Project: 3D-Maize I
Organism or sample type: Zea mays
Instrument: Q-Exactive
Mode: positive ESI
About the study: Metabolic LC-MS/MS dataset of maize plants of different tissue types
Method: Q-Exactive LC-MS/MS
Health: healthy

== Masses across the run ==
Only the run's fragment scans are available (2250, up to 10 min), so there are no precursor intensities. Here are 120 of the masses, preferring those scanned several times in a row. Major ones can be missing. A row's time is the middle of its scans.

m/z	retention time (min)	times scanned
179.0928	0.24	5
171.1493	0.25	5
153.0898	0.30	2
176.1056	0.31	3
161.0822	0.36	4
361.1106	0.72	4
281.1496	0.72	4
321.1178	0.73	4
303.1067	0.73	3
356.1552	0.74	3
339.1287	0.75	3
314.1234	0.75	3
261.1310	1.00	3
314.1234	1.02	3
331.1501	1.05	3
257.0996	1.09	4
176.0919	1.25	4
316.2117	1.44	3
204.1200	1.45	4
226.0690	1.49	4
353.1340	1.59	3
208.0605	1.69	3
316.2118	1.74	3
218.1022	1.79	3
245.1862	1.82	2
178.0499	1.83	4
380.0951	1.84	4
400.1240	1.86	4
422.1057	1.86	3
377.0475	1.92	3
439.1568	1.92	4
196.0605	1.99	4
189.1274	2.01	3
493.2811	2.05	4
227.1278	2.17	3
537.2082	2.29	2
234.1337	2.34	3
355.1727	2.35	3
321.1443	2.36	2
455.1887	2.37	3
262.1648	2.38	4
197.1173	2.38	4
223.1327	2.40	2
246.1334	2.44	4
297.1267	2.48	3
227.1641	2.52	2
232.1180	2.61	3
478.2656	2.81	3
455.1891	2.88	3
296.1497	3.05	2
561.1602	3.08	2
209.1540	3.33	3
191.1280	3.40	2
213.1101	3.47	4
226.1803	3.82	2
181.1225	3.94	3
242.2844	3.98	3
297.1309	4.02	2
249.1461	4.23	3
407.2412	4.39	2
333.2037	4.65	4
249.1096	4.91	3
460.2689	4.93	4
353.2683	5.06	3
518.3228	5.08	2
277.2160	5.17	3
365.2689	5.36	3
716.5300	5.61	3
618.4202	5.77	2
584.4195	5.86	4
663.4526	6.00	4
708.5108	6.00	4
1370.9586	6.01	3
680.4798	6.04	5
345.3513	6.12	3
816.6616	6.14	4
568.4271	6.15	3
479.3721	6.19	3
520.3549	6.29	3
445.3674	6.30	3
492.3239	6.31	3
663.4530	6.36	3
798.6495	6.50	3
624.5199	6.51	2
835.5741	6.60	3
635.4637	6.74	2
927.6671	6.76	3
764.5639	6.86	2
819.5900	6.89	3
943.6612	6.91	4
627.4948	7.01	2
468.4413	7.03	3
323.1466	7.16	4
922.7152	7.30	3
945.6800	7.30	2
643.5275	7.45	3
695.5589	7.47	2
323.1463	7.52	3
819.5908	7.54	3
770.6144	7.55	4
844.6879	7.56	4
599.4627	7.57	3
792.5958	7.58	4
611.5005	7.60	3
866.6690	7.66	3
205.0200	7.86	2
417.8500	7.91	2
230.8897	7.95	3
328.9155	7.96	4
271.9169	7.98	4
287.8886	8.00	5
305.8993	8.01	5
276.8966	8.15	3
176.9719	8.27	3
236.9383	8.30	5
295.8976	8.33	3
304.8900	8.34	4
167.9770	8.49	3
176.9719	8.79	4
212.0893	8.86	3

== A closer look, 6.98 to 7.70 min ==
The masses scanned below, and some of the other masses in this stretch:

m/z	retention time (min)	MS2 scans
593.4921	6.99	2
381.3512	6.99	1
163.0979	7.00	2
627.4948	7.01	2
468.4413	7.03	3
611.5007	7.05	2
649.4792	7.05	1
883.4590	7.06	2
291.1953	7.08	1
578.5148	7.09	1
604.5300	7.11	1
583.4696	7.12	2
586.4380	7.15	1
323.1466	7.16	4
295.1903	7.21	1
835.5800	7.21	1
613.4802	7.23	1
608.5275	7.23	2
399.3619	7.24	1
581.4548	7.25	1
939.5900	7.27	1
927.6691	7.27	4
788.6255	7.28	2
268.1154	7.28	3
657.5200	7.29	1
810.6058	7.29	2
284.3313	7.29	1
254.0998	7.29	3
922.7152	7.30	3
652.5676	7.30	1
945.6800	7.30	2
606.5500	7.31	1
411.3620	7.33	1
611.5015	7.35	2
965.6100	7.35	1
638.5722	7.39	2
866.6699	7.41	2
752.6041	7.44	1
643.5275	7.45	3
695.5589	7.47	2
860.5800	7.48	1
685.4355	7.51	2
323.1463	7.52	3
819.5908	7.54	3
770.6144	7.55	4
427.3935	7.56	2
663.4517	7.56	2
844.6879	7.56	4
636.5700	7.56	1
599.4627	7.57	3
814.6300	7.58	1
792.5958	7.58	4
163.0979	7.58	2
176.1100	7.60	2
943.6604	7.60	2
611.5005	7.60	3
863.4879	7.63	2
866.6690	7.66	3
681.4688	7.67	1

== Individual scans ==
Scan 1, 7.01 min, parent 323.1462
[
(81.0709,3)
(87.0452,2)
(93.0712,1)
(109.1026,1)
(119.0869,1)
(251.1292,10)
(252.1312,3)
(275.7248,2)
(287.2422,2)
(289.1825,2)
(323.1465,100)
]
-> Assigned product ions: 251.1292 C14H19O4+, 87.0452 C4H7O2+, 81.0709 C6H9+. Best ion formula, uncertain: C15H24NaO6+. (p = 0.51).
Ranked candidates for C15H24O6 [M+Na]+: 0.23 2-[2-(2-prop-2-enoyloxypropoxy)propoxy]propyl prop-2-enoate, C=CC(=O)OCC(C)OCC(C)OCC(C)OC(=O)C=C; 0.77 none of these

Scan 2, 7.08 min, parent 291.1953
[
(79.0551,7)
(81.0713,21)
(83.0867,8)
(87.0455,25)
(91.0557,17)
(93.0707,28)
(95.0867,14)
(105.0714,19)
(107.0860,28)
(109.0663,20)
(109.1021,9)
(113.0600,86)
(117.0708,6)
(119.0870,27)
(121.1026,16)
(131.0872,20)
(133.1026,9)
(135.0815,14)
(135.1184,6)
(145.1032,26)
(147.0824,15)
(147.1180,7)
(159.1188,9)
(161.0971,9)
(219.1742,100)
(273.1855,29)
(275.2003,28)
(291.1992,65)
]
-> Losses from the precursor: H2O to 273.1855. Fragments with one fitting formula: 135.0815 C9H11O+, 113.0600 C6H9O2+, 109.1021 C8H13+, 107.0860 C8H11+, 93.0707 C7H9+. Candidate ion formulas, none certain: C18H27O3+ 0.90.

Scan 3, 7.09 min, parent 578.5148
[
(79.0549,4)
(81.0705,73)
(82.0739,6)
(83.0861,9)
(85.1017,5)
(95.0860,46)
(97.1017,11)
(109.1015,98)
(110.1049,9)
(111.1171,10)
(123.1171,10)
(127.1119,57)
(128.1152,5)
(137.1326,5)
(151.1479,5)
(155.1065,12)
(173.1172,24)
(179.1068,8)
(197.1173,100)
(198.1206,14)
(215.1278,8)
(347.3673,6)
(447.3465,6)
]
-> Fragments with one fitting formula: 111.1171 C8H15+, 109.1015 C8H13+, 97.1017 C7H13+, 95.0860 C7H11+, 81.0705 C6H9+. Candidate ion formulas, none certain: C36H68NO4+ 0.87. Top candidate: [M+NH4]+ of C36H64O4.

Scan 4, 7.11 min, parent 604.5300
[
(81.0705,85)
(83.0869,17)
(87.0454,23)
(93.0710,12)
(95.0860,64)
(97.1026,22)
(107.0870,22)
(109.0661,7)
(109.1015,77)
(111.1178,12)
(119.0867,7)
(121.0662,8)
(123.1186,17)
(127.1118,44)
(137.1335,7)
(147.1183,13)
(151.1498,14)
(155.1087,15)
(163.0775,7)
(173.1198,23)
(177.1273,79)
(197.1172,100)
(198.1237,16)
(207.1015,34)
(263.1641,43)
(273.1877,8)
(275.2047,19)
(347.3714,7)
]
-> Fragments with one fitting formula: 137.1335 C10H17+, 111.1178 C8H15+, 109.1015 C8H13+, 95.0860 C7H11+, 81.0705 C6H9+. Candidate ion formulas, none certain: C38H70NO4+ 0.84. Top candidate: [M+NH4]+ of C38H66O4.

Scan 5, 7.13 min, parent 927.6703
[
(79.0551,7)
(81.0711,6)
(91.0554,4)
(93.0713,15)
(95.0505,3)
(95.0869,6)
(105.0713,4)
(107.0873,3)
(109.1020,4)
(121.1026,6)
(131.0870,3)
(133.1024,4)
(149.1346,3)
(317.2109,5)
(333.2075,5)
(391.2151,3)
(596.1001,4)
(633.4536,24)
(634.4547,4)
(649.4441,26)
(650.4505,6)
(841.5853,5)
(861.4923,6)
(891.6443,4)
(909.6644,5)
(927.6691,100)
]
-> Losses from the precursor: H2O to 909.6644. Fragments with one fitting formula: 109.1020 C8H13+, 79.0551 C6H7+.

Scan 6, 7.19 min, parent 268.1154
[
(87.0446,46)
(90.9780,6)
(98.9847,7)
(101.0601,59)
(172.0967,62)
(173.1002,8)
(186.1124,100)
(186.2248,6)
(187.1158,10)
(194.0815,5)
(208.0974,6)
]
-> Likely formula C11H19NO5 ([M+Na]+, ion C11H19NNaO5+). (p = 0.78) Likely class: Carboxylic acids and derivatives. Another ion of the same compound would help confirm this.

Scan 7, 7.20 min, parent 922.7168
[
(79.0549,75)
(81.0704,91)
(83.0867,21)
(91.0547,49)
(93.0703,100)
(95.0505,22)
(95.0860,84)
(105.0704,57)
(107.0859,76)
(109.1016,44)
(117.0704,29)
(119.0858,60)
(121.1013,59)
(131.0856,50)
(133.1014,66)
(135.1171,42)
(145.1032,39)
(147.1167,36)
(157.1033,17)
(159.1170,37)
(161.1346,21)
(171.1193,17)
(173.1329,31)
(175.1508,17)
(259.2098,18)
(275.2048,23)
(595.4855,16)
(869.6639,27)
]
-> Fragments with one fitting formula: 107.0859 C8H11+, 95.0860 C7H11+, 93.0703 C7H9+, 81.0704 C6H9+, 79.0549 C6H7+.

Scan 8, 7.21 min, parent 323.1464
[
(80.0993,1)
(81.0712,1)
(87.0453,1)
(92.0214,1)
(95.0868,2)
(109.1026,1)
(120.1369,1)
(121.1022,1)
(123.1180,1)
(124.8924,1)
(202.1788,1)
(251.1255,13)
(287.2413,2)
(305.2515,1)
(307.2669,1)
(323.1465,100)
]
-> Best ion formula, uncertain: C15H24NaO6+. (p = 0.73).
Ranked candidates for C15H24O6 [M+Na]+: 0.17 2-[2-(2-prop-2-enoyloxypropoxy)propoxy]propyl prop-2-enoate, C=CC(=O)OCC(C)OCC(C)OCC(C)OC(=O)C=C; 0.05 3-[3-(3-prop-2-enoyloxypropoxy)propoxy]propyl prop-2-enoate, C=CC(=O)OCCCOCCCOCCCOC(=O)C=C; 0.05 C=CC(=O)OCCOC(=O)CCCCCCCCC(=O)O (in silico); 0.04 8-oxo-8-(4-prop-2-enoyloxybutoxy)octanoic acid, C=CC(=O)OCCCCOC(=O)CCCCCCC(=O)O; 0.04 C=CC(=O)OC(C)COCC(C)OCC(C)OC(=O)C=C; 0.65 none of these

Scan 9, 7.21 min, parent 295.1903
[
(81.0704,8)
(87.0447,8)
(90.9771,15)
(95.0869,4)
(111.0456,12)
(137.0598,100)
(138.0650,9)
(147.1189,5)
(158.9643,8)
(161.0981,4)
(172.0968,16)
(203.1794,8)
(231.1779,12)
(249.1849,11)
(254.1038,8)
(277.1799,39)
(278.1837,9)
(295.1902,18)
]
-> Losses from the precursor: H2O to 277.1799, CH2O2 to 249.1849. Best ion formula, uncertain: C17H27O4+. Another ion of the same compound would help confirm this. (p = 0.88)

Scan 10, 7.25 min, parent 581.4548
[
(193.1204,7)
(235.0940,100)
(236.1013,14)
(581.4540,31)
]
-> Best ion formula, uncertain: C36H62NaO4+. A better scan would help confirm this. (p = 0.74).
Ranked candidates for C36H62O4 [M+Na]+: 0.17 FAHFA 18:2/18:2, CCCCCC=CCC=CCCCCCCCC(=O)OC(C=CCC=CCCCCC)CCCCCCC(=O)O; 0.12 Ricinoleic acid-C18:3, CCCCCC=CCC=CCC=CCCCCC(=O)OC(CC=CCCCCCCCC(=O)O)CCCCCC; 0.07 CCCCCC=CCC=CCCCCCCCC(=O)OC(C=CC=CCCCCCCCC(=O)O)CCCCC; 0.03 CCCCCC=CCC=CCCCCCCCC(=O)OC(CC=CCC=CCCCCCCCC(=O)O)CCC; 0.03 CCCCCC=CC=CC(CCCCCCCC(=O)O)OC(=O)CCCCCCCC=CCC=CCCCCC; 0.58 none of these

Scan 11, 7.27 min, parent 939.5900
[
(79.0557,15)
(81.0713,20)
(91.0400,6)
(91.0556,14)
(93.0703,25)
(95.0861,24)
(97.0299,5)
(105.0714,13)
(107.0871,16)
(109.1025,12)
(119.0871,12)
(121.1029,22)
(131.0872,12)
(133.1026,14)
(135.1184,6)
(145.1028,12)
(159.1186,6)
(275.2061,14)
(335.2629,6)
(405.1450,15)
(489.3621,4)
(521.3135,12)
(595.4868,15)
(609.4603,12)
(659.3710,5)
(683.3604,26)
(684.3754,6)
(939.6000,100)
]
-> Fragments with one fitting formula: 95.0861 C7H11+, 93.0703 C7H9+, 91.0400 C3H7O3+.

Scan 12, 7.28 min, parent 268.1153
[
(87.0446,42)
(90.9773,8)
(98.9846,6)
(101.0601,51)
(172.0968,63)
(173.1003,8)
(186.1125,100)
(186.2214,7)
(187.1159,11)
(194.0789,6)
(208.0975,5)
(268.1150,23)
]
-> Likely formula C11H19NO5 ([M+Na]+, ion C11H19NNaO5+). (p = 0.84) Likely class: Carboxylic acids and derivatives. Another ion of the same compound would help confirm this.

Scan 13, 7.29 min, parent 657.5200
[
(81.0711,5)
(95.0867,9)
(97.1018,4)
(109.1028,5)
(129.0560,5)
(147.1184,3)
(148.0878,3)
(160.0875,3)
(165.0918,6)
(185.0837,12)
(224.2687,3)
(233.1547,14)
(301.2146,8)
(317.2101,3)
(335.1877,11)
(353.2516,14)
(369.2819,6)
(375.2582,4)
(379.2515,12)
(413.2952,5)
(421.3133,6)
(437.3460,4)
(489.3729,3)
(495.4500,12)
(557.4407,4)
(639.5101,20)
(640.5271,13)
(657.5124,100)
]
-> Losses from the precursor: H2O to 639.5101. Fragments with one fitting formula: 160.0875 C9H10N3+, 97.1018 C7H13+.

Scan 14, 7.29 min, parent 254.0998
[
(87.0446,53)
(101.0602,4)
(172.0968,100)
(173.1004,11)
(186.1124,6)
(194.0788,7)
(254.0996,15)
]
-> [M+Na]+ of C10H17NO5; best candidate, uncertain: 2-[acetyl(2-acetyloxyethyl)amino]ethyl acetate, CC(=O)OCCN(CCOC(C)=O)C(C)=O. (p = 0.65).
Ranked candidates for C10H17NO5 [M+Na]+: 0.65 2-[acetyl(2-acetyloxyethyl)amino]ethyl acetate, CC(=O)OCCN(CCOC(C)=O)C(C)=O; 0.35 none of these

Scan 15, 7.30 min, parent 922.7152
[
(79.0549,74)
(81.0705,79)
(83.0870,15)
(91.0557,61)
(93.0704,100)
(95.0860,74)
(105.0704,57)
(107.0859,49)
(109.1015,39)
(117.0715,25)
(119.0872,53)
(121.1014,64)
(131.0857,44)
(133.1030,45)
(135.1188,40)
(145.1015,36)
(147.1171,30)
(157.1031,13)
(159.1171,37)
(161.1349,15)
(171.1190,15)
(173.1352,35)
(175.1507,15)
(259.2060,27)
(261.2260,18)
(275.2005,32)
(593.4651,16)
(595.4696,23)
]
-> Fragments with one fitting formula: 121.1014 C9H13+, 95.0860 C7H11+, 93.0704 C7H9+, 81.0705 C6H9+, 79.0549 C6H7+.

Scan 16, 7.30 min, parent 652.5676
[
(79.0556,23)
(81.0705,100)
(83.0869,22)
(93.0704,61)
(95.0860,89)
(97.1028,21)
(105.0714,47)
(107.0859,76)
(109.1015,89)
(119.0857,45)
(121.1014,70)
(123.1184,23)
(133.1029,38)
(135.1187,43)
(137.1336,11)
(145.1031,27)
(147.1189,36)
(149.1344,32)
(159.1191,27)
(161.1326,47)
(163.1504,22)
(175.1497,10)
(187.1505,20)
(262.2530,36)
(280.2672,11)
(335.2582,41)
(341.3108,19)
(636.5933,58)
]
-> Best ion formula, uncertain: C43H74NO3+. (p = 0.59)

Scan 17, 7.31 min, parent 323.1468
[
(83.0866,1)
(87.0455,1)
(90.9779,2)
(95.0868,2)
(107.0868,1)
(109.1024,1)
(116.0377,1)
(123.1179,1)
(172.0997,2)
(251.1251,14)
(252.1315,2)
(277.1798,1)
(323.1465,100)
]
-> Likely formula C15H24O6 ([M+Na]+, ion C15H24NaO6+). (p = 0.71).
Ranked candidates for C15H24O6 [M+Na]+: 0.17 2-[2-(2-prop-2-enoyloxypropoxy)propoxy]propyl prop-2-enoate, C=CC(=O)OCC(C)OCC(C)OCC(C)OC(=O)C=C; 0.05 3-[3-(3-prop-2-enoyloxypropoxy)propoxy]propyl prop-2-enoate, C=CC(=O)OCCCOCCCOCCCOC(=O)C=C; 0.05 C=CC(=O)OCCOC(=O)CCCCCCCCC(=O)O (in silico); 0.04 8-oxo-8-(4-prop-2-enoyloxybutoxy)octanoic acid, C=CC(=O)OCCCCOC(=O)CCCCCCC(=O)O; 0.04 C=CC(=O)OC(C)COCC(C)OCC(C)OC(=O)C=C; 0.65 none of these

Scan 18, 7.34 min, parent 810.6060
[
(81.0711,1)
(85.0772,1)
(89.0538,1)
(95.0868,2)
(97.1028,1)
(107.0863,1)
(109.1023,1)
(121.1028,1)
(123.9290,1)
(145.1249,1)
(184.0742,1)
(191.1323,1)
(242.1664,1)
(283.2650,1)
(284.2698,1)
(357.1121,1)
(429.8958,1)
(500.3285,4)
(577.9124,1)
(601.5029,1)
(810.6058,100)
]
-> Composition C44H85NNaO10+; not identified further. Another ion of the same compound would help confirm this.

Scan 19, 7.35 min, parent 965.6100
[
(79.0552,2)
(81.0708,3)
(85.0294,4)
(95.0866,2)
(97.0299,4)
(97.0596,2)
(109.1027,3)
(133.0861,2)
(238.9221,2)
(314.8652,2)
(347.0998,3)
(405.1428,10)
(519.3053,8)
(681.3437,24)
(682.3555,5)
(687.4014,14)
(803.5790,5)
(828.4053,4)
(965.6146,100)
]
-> Fragments with one fitting formula: 133.0861 C6H13O3+, 85.0294 C4H5O2+, 81.0708 C6H9+, 79.0552 C6H7+.

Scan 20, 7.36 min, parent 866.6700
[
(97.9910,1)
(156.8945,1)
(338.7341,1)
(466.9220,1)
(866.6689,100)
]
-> Best ion formula, uncertain: C48H93NNaO10+. A better scan would help confirm this.

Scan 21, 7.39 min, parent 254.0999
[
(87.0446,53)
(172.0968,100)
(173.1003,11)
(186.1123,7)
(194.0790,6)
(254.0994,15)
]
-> [M+Na]+ of C10H17NO5; best candidate, uncertain: 2-[acetyl(2-acetyloxyethyl)amino]ethyl acetate, CC(=O)OCCN(CCOC(C)=O)C(C)=O. (p = 0.65).
Ranked candidates for C10H17NO5 [M+Na]+: 0.65 2-[acetyl(2-acetyloxyethyl)amino]ethyl acetate, CC(=O)OCCN(CCOC(C)=O)C(C)=O; 0.35 none of these

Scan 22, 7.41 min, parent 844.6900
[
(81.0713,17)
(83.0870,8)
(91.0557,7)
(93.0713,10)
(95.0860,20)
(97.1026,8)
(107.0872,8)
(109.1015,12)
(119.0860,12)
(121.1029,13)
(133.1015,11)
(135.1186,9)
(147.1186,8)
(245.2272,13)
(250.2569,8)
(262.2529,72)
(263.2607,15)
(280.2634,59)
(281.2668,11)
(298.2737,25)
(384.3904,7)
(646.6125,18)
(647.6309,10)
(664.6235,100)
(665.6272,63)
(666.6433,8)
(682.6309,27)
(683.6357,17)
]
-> Tentatively the lipid HexCer 42:1;O4 (C48H93NO10, [M+H]+). (p = 0.61)

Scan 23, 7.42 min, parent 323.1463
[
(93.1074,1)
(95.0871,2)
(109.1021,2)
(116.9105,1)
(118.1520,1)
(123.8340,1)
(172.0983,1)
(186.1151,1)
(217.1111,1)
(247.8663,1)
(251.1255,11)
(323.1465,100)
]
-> Best ion formula, uncertain: C15H24NaO6+. (p = 0.87).
Ranked candidates for C15H24O6 [M+Na]+: 0.12 2-[2-(2-prop-2-enoyloxypropoxy)propoxy]propyl prop-2-enoate, C=CC(=O)OCC(C)OCC(C)OCC(C)OC(=O)C=C; 0.88 none of these

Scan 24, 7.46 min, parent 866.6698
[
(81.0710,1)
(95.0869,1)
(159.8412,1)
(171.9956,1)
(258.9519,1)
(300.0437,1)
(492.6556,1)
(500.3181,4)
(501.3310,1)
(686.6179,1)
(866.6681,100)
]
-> Best ion formula, uncertain: C48H93NNaO10+. A better scan would help confirm this.

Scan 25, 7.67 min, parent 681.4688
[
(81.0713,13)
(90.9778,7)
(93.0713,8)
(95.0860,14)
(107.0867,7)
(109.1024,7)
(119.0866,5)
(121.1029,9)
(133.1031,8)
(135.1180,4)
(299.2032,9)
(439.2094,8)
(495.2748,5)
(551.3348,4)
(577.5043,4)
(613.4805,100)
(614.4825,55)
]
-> Fragments with one fitting formula: 119.0866 C9H11+, 95.0860 C7H11+.

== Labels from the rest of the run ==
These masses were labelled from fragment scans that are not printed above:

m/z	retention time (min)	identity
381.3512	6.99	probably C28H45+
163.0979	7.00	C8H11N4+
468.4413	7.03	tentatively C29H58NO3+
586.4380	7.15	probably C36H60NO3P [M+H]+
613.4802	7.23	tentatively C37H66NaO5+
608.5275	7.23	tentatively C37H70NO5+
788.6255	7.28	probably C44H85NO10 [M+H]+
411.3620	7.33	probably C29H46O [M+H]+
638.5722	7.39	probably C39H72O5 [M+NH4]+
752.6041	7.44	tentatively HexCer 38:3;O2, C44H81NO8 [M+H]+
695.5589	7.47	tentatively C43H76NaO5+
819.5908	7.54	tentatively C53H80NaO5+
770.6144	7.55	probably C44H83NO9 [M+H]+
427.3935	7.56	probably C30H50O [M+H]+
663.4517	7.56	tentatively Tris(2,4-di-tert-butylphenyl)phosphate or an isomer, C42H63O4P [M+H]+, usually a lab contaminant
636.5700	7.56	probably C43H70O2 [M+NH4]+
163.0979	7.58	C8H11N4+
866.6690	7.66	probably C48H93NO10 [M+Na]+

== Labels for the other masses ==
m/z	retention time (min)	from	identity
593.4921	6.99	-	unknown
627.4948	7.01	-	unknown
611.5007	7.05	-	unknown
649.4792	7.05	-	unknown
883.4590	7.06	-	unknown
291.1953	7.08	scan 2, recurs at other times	unknown (perhaps background, or a peak's tail)
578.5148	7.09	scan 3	unknown
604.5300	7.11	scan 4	unknown
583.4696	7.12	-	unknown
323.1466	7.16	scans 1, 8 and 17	probably C15H24O6 [M+Na]+
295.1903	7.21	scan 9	tentatively C17H27O4+
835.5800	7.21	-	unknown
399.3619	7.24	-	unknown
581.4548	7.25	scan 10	tentatively C36H62NaO4+
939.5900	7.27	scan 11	unknown
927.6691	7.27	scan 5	unknown
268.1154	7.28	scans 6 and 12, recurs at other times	probably C11H19NO5 [M+Na]+ (perhaps background, or a peak's tail)
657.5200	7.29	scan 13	unknown
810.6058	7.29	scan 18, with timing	probably [M+Na]+ of the molecule that gives 788.6255 (C44H85NO10)
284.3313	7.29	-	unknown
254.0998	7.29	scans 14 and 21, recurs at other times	tentatively 2-[acetyl(2-acetyloxyethyl)amino]ethyl acetate, C10H17NO5 [M+Na]+, usually a lab contaminant (perhaps background, or a peak's tail)
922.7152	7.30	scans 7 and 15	unknown
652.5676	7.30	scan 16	tentatively C43H74NO3+
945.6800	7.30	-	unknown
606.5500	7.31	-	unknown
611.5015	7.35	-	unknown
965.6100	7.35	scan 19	unknown
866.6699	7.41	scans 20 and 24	tentatively C48H93NNaO10+
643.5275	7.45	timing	probably [M+Na]+ of the molecule that gives 638.5722 (C39H72O5)
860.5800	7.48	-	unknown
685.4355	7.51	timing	probably [M+Na]+ of the molecule that gives 663.4517 (tentatively Tris(2,4-di-tert-butylphenyl)phosphate or an isomer), usually a lab contaminant
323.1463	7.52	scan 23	tentatively C15H24NaO6+
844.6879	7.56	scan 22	tentatively HexCer 42:1;O4, C48H93NO10 [M+H]+
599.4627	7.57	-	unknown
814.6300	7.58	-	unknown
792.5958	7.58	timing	probably [M+Na]+ of the molecule that gives 770.6144 (C44H83NO9)
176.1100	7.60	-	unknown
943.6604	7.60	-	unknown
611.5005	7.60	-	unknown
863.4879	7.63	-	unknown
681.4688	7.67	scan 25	unknown

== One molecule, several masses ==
- At 7.28 min, 2 masses probably come from one molecule, C44H85NO10: 788.6255 [M+H]+ and 810.6058 [M+Na]+.
- At 7.39 min, 2 masses probably come from one molecule, C39H72O5: 638.5722 [M+NH4]+ and 643.5275 [M+Na]+.
- At 7.55 min, 2 masses probably come from one molecule, C44H83NO9: 770.6144 [M+H]+ and 792.5958 [M+Na]+.
- At 7.56 min, 2 masses probably come from one molecule, tentatively Tris(2,4-di-tert-butylphenyl)phosphate or an isomer (C42H63O4P), usually a lab contaminant: 663.4517 [M+H]+ and 685.4355 [M+Na]+.